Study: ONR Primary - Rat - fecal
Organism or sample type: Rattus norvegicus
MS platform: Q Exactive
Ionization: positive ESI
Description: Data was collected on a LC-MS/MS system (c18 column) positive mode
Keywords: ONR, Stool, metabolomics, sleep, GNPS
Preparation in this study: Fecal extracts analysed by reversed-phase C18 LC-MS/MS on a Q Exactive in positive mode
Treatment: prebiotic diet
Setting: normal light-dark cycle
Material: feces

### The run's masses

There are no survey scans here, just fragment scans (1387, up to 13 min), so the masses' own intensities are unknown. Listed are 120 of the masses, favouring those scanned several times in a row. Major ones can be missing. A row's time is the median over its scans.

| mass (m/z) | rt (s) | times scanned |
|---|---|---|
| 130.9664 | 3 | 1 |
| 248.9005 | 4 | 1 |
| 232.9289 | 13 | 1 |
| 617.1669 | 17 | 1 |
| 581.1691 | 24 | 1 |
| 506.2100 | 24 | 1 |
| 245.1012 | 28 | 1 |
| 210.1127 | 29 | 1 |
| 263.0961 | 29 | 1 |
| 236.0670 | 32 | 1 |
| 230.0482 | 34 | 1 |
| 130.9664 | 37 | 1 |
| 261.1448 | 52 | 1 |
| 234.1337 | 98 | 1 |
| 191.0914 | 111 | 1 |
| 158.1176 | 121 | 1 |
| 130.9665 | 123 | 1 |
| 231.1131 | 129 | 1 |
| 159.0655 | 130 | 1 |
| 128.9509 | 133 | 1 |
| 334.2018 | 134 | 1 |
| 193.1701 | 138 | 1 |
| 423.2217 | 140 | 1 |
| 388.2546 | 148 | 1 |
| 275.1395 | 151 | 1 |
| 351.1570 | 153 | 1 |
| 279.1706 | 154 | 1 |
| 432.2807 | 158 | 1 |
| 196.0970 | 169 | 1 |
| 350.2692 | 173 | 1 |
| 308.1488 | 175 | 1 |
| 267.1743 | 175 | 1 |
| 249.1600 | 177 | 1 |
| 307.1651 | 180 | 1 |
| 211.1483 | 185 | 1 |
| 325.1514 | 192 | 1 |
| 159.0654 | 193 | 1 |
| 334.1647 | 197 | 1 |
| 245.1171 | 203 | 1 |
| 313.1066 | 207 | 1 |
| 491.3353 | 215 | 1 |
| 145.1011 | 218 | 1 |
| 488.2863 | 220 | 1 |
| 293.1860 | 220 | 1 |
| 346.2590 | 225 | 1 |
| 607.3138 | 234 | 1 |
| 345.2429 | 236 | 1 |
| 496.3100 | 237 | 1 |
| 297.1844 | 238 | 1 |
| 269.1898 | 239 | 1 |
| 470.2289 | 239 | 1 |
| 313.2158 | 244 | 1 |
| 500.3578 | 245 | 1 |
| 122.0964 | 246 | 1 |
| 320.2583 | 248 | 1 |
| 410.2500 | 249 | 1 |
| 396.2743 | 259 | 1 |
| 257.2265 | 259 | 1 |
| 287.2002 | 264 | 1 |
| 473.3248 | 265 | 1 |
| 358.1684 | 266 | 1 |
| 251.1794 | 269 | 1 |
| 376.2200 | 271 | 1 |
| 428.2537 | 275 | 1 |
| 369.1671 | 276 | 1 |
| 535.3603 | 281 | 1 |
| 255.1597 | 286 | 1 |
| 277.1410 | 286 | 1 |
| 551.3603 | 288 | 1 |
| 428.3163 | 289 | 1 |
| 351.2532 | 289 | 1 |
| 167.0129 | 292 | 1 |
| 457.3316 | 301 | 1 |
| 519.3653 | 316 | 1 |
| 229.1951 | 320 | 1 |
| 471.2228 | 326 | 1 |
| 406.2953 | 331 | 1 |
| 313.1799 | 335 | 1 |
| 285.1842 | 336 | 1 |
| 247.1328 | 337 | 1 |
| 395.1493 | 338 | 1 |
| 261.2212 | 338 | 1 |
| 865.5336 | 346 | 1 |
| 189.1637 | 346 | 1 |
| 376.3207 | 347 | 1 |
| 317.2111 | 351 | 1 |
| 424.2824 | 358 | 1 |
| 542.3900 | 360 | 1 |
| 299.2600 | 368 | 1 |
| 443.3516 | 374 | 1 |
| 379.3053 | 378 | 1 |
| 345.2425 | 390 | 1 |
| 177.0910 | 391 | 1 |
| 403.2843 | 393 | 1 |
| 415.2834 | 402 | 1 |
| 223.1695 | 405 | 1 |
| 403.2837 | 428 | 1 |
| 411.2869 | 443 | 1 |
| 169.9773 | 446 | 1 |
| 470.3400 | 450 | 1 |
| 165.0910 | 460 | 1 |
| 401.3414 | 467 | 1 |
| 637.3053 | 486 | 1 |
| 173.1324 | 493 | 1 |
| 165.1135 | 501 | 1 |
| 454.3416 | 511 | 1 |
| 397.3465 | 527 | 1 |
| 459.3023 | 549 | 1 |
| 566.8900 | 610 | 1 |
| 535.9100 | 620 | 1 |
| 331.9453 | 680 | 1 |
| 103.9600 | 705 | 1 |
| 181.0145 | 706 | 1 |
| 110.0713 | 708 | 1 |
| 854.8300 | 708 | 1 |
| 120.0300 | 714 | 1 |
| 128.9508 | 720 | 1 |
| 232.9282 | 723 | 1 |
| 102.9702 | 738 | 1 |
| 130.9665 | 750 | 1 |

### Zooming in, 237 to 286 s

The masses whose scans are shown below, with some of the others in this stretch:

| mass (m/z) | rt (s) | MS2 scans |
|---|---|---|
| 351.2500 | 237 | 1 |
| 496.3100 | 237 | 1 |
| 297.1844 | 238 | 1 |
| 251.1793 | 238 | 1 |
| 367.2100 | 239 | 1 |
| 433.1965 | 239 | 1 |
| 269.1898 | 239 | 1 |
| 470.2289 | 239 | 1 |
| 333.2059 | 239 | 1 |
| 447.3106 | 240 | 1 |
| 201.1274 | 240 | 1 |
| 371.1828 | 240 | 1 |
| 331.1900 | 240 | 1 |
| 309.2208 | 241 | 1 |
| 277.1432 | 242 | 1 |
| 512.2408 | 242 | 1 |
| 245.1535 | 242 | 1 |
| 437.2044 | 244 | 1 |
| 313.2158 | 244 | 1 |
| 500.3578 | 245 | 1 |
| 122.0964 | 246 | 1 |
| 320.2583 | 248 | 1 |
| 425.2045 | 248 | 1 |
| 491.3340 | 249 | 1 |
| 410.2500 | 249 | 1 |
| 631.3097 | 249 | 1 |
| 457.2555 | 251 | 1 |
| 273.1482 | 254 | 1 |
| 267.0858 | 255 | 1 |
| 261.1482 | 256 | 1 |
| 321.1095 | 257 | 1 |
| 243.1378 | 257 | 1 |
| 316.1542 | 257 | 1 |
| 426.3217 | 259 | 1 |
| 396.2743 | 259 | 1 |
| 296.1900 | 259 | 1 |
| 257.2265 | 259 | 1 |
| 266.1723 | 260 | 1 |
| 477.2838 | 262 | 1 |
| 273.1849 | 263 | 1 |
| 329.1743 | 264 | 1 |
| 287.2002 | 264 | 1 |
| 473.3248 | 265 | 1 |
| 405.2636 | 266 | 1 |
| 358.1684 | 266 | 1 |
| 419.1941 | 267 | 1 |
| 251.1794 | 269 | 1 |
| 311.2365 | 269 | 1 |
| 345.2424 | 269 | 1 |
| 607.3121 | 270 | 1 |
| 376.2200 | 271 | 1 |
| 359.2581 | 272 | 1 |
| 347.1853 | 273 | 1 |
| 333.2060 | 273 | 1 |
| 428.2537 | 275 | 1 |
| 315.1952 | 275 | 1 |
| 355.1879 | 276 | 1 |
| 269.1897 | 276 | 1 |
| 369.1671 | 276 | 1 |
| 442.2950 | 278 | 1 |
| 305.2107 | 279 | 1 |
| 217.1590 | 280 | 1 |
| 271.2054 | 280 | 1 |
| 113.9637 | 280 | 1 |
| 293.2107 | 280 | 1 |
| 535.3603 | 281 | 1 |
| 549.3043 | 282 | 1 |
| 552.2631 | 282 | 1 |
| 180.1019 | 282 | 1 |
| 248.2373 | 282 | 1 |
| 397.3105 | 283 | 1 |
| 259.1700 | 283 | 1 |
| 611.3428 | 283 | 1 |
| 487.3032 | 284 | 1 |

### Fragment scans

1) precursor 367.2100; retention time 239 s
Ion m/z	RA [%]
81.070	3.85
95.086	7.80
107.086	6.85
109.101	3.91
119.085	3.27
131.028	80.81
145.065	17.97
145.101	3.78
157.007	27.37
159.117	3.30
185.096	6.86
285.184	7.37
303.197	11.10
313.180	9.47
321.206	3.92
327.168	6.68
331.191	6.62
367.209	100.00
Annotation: Mass differences fit 3 H2O to 313.180. Fragments with one fitting formula: 107.086 C8H11+, 95.086 C7H11+. No formula scored well. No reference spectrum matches.

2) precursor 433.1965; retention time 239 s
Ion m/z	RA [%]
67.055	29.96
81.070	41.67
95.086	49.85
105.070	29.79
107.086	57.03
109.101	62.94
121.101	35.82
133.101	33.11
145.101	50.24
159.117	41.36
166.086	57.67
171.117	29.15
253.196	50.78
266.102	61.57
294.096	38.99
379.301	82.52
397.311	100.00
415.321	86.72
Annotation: Tentative composition C22H29N2O7+. This scan alone may not settle the call. (p = 0.86).
Annotated peaks: 266.102 C13H16NO5+; 253.196 C19H25+; 171.117 C13H15+; 166.086 C9H12NO2+; 159.117 C12H15+; 145.101 C11H13+; 133.101 C10H13+; 121.101 C9H13+; 109.101 C8H13+; 107.086 C8H11+; 105.070 C8H9+; 95.086 C7H11+; 81.070 C6H9+; 67.055 C5H7+

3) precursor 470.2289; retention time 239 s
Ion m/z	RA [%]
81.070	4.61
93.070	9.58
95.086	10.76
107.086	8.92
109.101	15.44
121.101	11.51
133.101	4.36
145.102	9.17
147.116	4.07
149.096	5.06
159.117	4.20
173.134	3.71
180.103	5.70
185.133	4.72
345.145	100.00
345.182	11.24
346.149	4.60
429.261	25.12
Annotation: Fragments with one fitting formula: 149.096 C10H13O+, 145.102 C11H13+, 121.101 C9H13+, 109.101 C8H13+, 107.086 C8H11+, 95.086 C7H11+, 93.070 C7H9+. Ranked ion formulas (unconfirmed): C25H32N3O6+, score 0.45. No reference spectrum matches.

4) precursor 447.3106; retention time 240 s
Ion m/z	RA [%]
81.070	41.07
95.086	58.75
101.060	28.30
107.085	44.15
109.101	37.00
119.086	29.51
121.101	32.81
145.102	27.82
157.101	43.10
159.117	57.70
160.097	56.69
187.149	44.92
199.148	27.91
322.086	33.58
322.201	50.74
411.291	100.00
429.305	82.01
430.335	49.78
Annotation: Mass differences fit 2 H2O to 411.291. Fragments with one fitting formula: 160.097 C7H14NO3+, 159.117 C12H15+, 157.101 C12H13+, 145.102 C11H13+, 121.101 C9H13+, 119.086 C9H11+, 109.101 C8H13+, 107.085 C8H11+, 101.060 C5H9O2+, 95.086 C7H11+, 81.070 C6H9+. No formula scored well. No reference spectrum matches.

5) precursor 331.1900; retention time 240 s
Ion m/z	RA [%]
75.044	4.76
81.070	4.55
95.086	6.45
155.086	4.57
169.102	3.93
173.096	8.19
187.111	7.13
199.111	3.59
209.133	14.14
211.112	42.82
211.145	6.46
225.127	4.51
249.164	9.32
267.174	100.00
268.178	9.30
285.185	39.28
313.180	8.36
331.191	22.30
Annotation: Tentatively 15-Hydroxy-7-oxodehydroabietic acid, CC(C)(O)c1ccc2c(c1)C(=O)CC1C(C)(C(=O)O)CCCC21C or a related isomer (C20H26O4, [M+H]+). (p = 0.68). Class: Prenol lipids.
Annotated peaks: 331.191 C20H27O4+ precursor; 313.180 C20H25O3+; 285.185 C19H25O2+; 267.174 C19H23O+; 249.164 C19H21+; 225.127 C16H17O+; 211.112 C15H15O+; 209.133 C16H17+; 187.111 C13H15O+; 173.096 C12H13O+; 155.086 C12H11+; 95.086 C7H11+; 81.070 C6H9+; 75.044 C3H7O2+
Chance of each structure for C20H26O4 [M+H]+: 15-Hydroxy-7-oxodehydroabietic acid, CC(C)(O)c1ccc2c(c1)C(=O)CC1C(C)(C(=O)O)CCCC21C: 0.25; C=C(CO)c1ccc2c(c1)C(O)CC1C(C)(C(=O)O)CCCC21C: 0.12; not listed: 0.63

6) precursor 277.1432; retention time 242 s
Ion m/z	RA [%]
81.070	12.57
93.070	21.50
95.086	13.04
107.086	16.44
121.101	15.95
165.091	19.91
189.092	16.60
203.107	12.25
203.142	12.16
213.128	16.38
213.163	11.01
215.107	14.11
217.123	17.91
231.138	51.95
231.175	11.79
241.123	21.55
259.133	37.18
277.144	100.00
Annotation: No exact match. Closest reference: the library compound, CC(C(=O)O)=C1CCC2(C)CCC(=O)C(C)C2C1=O ([M+H]+ 265.1434), shifted by +12.0000 (+C). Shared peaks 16, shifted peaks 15. Likely C16H20O4, observed as [M+H]+. The formula is firmer than the structure.
Annotated peaks: 277.144 C16H21O4+ precursor; 259.133 C16H19O3+; 241.123 C16H17O2+; 231.138 C15H19O2+; 217.123 C14H17O2+; 213.128 C15H17O+; 203.142 C14H19O+; 203.107 C13H15O2+; 189.092 C12H13O2+; 121.101 C9H13+; 107.086 C8H11+; 95.086 C7H11+; 93.070 C7H9+; 81.070 C6H9+

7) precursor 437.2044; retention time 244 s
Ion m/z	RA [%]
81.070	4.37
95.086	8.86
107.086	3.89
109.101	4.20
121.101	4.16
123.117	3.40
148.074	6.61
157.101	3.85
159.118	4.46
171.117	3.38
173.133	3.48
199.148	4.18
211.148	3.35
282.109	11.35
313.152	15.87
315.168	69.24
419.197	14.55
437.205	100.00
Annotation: Tentative composition C23H30N2NaO5+. This scan alone may not settle the call. (p = 0.71).
Annotated peaks: 437.205 C23H30N2NaO5+ precursor; 315.168 C16H24N2NaO3+; 313.152 C16H22N2NaO3+; 282.109 C15H17NNaO3+; 211.148 C16H19+; 199.148 C15H19+; 173.133 C13H17+; 171.117 C13H15+; 159.118 C12H15+; 157.101 C12H13+; 148.074 C7H11NNaO+; 123.117 C9H15+; 121.101 C9H13+; 109.101 C8H13+; 107.086 C8H11+; 95.086 C7H11+; 81.070 C6H9+

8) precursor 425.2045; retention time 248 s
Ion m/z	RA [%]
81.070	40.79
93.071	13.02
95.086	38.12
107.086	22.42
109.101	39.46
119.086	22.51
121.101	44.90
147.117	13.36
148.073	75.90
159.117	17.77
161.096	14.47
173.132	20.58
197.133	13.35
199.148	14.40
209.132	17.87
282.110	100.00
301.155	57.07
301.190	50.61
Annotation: Fragments with one fitting formula: 173.132 C13H17+, 159.117 C12H15+, 147.117 C11H15+, 121.101 C9H13+, 119.086 C9H11+, 109.101 C8H13+, 107.086 C8H11+, 95.086 C7H11+, 93.071 C7H9+, 81.070 C6H9+. Ranked ion formulas (unconfirmed): C22H30N2NaO5+, score 0.10. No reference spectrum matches.

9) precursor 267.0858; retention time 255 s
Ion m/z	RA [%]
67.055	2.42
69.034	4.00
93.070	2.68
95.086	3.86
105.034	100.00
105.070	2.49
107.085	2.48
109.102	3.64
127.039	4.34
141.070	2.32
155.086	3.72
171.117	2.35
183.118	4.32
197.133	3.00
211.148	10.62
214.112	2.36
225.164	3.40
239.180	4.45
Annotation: Composition C13H15O6+; not identified further. (p = 0.95).
Annotated peaks: 127.039 C6H7O3+; 105.034 C7H5O+

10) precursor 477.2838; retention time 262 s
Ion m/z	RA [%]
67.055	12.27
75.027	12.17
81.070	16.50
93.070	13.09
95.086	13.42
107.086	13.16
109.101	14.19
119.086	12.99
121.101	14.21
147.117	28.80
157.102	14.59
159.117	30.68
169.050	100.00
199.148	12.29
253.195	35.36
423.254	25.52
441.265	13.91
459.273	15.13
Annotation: Tentative composition C27H41O7+. (p = 0.55).
Annotated peaks: 459.273 C27H39O6+; 441.265 C27H37O5+; 423.254 C27H35O4+; 253.195 C19H25+; 199.148 C15H19+; 169.050 C8H9O4+; 159.117 C12H15+; 157.102 C12H13+; 147.117 C11H15+; 121.101 C9H13+; 119.086 C9H11+; 109.101 C8H13+; 107.086 C8H11+; 95.086 C7H11+; 93.070 C7H9+; 81.070 C6H9+; 67.055 C5H7+

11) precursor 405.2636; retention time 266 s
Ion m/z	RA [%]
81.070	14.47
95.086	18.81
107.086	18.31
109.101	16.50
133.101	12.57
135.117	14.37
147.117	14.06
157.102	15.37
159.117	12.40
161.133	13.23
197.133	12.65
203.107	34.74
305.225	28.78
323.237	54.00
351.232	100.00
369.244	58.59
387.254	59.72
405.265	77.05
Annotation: Formula C24H36O5, ion [M+H]+. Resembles 3a-7,12-diketo-cholanic-acid (CC(CCC(=O)O)C1CCC2C3C(=O)CC4CC(O)CCC4(C)C3CC(=O)C12C) but not peak for peak; possibly an isomer.
Annotated peaks: 405.265 C24H37O5+ precursor; 387.254 C24H35O4+; 369.244 C24H33O3+; 351.232 C24H31O2+; 323.237 C23H31O+; 197.133 C15H17+; 161.133 C12H17+; 159.117 C12H15+; 157.102 C12H13+; 147.117 C11H15+; 133.101 C10H13+; 109.101 C8H13+; 107.086 C8H11+; 95.086 C7H11+

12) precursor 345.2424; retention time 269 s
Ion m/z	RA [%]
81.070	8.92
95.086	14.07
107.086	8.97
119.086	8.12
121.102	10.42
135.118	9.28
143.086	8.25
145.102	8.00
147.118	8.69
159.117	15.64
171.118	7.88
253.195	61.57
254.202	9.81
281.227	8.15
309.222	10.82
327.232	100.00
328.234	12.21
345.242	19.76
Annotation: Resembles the [M+H-2H2O]+ spectrum of a known compound (CC(CCCC(=O)O)C1CCC2C3C(O)CC4CC(O)CCC4(C)C3CC(O)C12C, m/z 387.2894); the precursor differs by -C3H6. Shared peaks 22, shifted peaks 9. That gives C22H33O3+. The scaffold is a hypothesis.
Annotated peaks: 345.242 C22H33O3+ precursor; 327.232 C22H31O2+; 309.222 C22H29O+; 253.195 C19H25+; 171.118 C13H15+; 159.117 C12H15+; 147.118 C11H15+; 145.102 C11H13+; 143.086 C11H11+; 135.118 C10H15+; 121.102 C9H13+; 119.086 C9H11+; 107.086 C8H11+; 95.086 C7H11+

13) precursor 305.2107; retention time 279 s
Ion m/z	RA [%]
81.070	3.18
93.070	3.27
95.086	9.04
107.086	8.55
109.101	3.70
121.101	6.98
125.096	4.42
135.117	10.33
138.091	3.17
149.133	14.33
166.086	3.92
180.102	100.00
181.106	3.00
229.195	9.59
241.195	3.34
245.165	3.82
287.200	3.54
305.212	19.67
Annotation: Composition C19H29O3+; not identified further. Some main peaks are unassigned, so the spectrum may be mixed.

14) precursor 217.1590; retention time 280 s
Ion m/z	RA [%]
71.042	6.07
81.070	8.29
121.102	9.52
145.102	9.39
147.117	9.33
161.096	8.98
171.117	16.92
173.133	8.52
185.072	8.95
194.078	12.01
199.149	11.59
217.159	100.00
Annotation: Composition C15H21O+; not identified further. (p = 0.99).
Annotated peaks: 217.159 C15H21O+ precursor; 199.149 C15H19+; 173.133 C13H17+; 171.117 C13H15+; 161.096 C11H13O+; 147.117 C11H15+; 145.102 C11H13+; 121.102 C9H13+; 81.070 C6H9+

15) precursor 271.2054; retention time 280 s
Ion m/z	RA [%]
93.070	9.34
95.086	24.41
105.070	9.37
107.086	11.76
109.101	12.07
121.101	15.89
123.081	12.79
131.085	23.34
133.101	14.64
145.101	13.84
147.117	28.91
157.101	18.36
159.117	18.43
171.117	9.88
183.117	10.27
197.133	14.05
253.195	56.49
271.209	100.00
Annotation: Dehydroepiandrosterone, C19H28O2, [M+H-H2O]+, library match (level 2). SMILES CC12CCC3C(CC=C4CC(O)CCC43C)C1CCC2=O Stereochemistry is not determined. Class: Lipids and lipid-like molecules > Steroids and steroid derivatives.
Annotated peaks: 271.209 C19H27O+ precursor; 253.195 C19H25+; 197.133 C15H17+; 183.117 C14H15+; 171.117 C13H15+; 159.117 C12H15+; 157.101 C12H13+; 147.117 C11H15+; 145.101 C11H13+; 133.101 C10H13+; 131.085 C10H11+; 123.081 C8H11O+; 121.101 C9H13+; 109.101 C8H13+; 107.086 C8H11+; 105.070 C8H9+; 95.086 C7H11+; 93.070 C7H9+

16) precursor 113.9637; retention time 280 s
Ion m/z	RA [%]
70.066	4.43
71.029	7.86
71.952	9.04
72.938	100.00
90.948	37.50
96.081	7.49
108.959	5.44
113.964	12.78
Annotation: Likely iron adduct ion: FeC2H4NO+. (p = 0.97)

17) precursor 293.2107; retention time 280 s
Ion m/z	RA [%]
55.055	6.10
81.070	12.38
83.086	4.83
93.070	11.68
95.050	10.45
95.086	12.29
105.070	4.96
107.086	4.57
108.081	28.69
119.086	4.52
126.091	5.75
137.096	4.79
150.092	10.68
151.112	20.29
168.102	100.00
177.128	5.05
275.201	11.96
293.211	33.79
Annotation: Composition C18H29O3+; not identified further. Some main peaks are unassigned, so the spectrum may be mixed.

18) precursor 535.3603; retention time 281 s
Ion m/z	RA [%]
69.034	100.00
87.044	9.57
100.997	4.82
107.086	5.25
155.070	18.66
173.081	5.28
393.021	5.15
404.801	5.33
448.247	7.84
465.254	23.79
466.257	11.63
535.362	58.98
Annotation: Fragments with one fitting formula: 155.070 C8H11O3+, 107.086 C8H11+, 87.044 C4H7O2+, 69.034 C4H5O+. Ranked ion formulas (unconfirmed): C29H52NaO7+, score 0.19. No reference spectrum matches.

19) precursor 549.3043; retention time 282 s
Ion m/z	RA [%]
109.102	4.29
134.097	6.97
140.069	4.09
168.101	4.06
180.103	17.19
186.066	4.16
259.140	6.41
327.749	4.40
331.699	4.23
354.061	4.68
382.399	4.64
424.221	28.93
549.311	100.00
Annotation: Fragments with one fitting formula: 134.097 C9H12N+, 109.102 C8H13+. No formula scored well. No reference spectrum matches.

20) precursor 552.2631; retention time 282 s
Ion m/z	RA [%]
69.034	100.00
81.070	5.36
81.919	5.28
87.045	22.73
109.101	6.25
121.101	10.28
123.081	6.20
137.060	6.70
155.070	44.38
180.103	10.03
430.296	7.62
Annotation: Likely CC(O)CC(=O)OC(C)CC(=O)OC(C)CC(=O)OC(C)CC(=O)OC(C)CC(=O)OC(C)CC(=O)O (C24H38O13, [M+NH4]+). (p = 0.75). Class: Carboxylic acids and derivatives.
Annotated peaks: 180.103 C10H14NO2+; 155.070 C8H11O3+; 137.060 C8H9O2+; 123.081 C8H11O+; 121.101 C9H13+; 109.101 C8H13+; 87.045 C4H7O2+; 81.070 C6H9+; 69.034 C4H5O+
Chance of each structure for C24H38O13 [M+NH4]+: CC(O)CC(=O)OC(C)CC(=O)OC(C)CC(=O)OC(C)CC(=O)OC(C)CC(=O)OC(C)CC(=O)O: 0.75; not listed: 0.25

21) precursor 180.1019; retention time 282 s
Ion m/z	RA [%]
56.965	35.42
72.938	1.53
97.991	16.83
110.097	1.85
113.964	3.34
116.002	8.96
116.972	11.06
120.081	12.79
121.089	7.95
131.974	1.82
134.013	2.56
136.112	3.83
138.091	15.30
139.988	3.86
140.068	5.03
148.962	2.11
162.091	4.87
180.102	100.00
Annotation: Composition C10H14NO2+; not identified further.

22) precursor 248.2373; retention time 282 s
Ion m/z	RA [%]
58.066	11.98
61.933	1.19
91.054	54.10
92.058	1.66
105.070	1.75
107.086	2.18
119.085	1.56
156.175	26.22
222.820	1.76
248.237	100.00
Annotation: Composition C17H30N+; not identified further. (p = 1.00). Class: Benzene and substituted derivatives.
Annotated peaks: 248.237 C17H30N+ precursor; 156.175 C10H22N+; 107.086 C8H11+; 91.054 C7H7+; 58.066 C3H8N+

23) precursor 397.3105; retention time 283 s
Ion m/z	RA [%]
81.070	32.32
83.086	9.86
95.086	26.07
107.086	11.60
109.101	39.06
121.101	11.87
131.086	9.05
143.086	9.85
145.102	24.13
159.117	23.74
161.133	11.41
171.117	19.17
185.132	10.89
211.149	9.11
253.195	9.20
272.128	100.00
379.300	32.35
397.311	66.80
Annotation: Composition C27H41O2+; not identified further. (p = 1.00). Class: Steroids and steroid derivatives.
Annotated peaks: 397.311 C27H41O2+ precursor; 379.300 C27H39O+; 253.195 C19H25+; 211.149 C16H19+; 185.132 C14H17+; 171.117 C13H15+; 161.133 C12H17+; 159.117 C12H15+; 145.102 C11H13+; 143.086 C11H11+; 131.086 C10H11+; 121.101 C9H13+; 109.101 C8H13+; 107.086 C8H11+; 95.086 C7H11+; 83.086 C6H11+; 81.070 C6H9+

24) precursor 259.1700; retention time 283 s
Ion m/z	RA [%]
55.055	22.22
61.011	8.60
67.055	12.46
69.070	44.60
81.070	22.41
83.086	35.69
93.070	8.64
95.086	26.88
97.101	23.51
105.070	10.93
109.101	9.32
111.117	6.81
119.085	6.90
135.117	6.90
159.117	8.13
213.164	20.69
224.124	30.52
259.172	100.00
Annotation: Fragments with one fitting formula: 159.117 C12H15+, 135.117 C10H15+, 119.085 C9H11+, 111.117 C8H15+, 109.101 C8H13+, 105.070 C8H9+, 97.101 C7H13+, 95.086 C7H11+, 93.070 C7H9+, 83.086 C6H11+, 81.070 C6H9+, 69.070 C5H9+, 67.055 C5H7+, 55.055 C4H7+. No formula scored well. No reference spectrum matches.

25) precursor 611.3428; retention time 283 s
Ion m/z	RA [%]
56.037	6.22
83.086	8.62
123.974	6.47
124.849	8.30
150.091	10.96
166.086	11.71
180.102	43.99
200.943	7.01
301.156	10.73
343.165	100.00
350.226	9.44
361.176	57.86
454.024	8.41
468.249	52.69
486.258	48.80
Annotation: C33H47N4O7+; most likely C33H46N4O7 as [M+H]+. No structure assigned. (p = 0.89).
Annotated peaks: 468.249 C26H34N3O5+; 361.176 C19H25N2O5+; 343.165 C19H23N2O4+; 301.156 C17H21N2O3+; 180.102 C10H14NO2+; 166.086 C9H12NO2+; 150.091 C9H12NO+; 83.086 C6H11+

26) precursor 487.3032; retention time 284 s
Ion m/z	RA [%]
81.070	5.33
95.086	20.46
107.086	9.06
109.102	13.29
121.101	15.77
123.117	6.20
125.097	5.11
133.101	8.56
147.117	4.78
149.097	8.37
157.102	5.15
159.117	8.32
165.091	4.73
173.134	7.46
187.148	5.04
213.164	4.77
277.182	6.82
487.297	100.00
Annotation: Fragments with one fitting formula: 159.117 C12H15+, 157.102 C12H13+, 149.097 C10H13O+, 147.117 C11H15+, 133.101 C10H13+, 125.097 C8H13O+, 123.117 C9H15+, 121.101 C9H13+, 109.102 C8H13+, 107.086 C8H11+, 95.086 C7H11+, 81.070 C6H9+. No formula scored well. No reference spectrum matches. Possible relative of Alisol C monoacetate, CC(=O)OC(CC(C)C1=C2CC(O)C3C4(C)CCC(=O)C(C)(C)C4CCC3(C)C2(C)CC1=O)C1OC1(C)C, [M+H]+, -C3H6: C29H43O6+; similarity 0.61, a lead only.

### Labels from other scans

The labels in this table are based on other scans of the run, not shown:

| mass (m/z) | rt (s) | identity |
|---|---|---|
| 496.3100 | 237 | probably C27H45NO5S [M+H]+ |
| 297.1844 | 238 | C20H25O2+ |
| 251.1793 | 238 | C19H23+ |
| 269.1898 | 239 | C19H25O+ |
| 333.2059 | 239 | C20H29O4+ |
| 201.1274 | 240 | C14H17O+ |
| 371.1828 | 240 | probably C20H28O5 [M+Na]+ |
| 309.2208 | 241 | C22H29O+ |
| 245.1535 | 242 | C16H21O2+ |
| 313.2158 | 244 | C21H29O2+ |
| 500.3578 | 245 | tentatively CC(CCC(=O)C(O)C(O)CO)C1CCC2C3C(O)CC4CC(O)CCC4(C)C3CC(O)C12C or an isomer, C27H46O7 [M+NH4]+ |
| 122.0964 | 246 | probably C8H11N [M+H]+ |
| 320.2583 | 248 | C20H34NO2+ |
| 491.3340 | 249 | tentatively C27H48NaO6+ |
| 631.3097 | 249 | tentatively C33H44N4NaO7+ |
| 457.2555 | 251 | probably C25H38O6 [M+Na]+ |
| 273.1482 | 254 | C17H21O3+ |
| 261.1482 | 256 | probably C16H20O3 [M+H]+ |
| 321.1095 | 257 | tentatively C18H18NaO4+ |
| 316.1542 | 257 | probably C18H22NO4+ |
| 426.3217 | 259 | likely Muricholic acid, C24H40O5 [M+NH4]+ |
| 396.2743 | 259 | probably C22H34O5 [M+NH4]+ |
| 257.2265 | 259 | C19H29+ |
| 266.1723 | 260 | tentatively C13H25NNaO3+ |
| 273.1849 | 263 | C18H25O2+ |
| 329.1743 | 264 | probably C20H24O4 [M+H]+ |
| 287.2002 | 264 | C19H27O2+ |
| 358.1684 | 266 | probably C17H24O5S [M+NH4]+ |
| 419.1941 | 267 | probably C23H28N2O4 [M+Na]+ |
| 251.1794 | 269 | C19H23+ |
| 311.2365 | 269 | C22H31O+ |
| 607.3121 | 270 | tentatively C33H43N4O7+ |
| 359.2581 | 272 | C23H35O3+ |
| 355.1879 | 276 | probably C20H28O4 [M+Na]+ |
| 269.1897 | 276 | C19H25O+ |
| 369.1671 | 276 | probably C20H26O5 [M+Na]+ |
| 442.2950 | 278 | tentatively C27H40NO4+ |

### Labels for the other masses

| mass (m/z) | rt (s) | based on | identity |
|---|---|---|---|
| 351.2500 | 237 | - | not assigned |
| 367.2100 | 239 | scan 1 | not assigned |
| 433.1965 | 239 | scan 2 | tentatively C22H29N2O7+ |
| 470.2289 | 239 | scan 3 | not assigned |
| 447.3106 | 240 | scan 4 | not assigned |
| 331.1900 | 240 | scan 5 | tentatively 15-Hydroxy-7-oxodehydroabietic acid or an isomer, C20H26O4 [M+H]+ |
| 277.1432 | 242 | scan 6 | probably C16H20O4 [M+H]+ |
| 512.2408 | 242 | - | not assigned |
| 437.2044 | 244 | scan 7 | tentatively C23H30N2NaO5+ |
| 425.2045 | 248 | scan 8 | not assigned |
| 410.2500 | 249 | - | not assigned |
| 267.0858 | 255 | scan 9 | C13H15O6+ |
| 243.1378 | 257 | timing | probably [M+H-H2O]+ of the molecule that gives 261.1482 (C16H20O3) |
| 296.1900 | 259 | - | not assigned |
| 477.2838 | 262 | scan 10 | tentatively C27H41O7+ |
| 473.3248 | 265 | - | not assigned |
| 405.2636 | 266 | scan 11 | tentatively 3a-7,12-diketo-cholanic-acid or an isomer, C24H36O5 [M+H]+ |
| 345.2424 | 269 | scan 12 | C22H33O3+ |
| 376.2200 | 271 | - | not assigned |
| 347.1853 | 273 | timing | probably [M+H]+ of the molecule that gives 369.1671 (C20H26O5) |
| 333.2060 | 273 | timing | probably [M+H]+ of the molecule that gives 355.1879 (C20H28O4) |
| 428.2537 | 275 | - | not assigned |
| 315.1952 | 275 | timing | probably [M+H-H2O]+ of the molecule that gives 355.1879 (C20H28O4) |
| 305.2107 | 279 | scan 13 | probably C19H29O3+ (the spectrum may be mixed) |
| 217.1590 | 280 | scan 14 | C15H21O+ |
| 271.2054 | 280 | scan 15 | putatively Dehydroepiandrosterone, C19H28O2 [M+H-H2O]+ |
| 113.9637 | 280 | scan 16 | probably an iron adduct ion |
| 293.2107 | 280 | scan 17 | probably C18H29O3+ (the spectrum may be mixed) |
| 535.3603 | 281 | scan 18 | not assigned |
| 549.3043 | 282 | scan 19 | not assigned |
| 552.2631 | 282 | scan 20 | likely CC(O)CC(=O)OC(C)CC(=O)OC(C)CC(=O)OC(C)CC(=O)OC(C)CC(=O)OC(C)CC(=O)O, C24H38O13 [M+NH4]+, usually a lab contaminant |
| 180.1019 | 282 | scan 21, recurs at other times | probably C10H14NO2+ (perhaps background, or a peak's tail) |
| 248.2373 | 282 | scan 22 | C17H30N+ |
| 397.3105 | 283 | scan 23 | C27H41O2+ |
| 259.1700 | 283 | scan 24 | not assigned |
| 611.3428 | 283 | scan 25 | probably C33H46N4O7 [M+H]+ |
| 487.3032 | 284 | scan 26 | not assigned |

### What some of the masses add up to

- At 256 s, 2 masses probably come from one molecule, C16H20O3: 261.1482 [M+H]+ and 243.1378 [M+H-H2O]+.
- At 276 s, 3 masses probably come from one molecule, C20H28O4: 355.1879 [M+Na]+, 333.2060 [M+H]+ and 315.1952 [M+H-H2O]+.
- At 276 s, 2 masses probably come from one molecule, C20H26O5: 369.1671 [M+Na]+ and 347.1853 [M+H]+.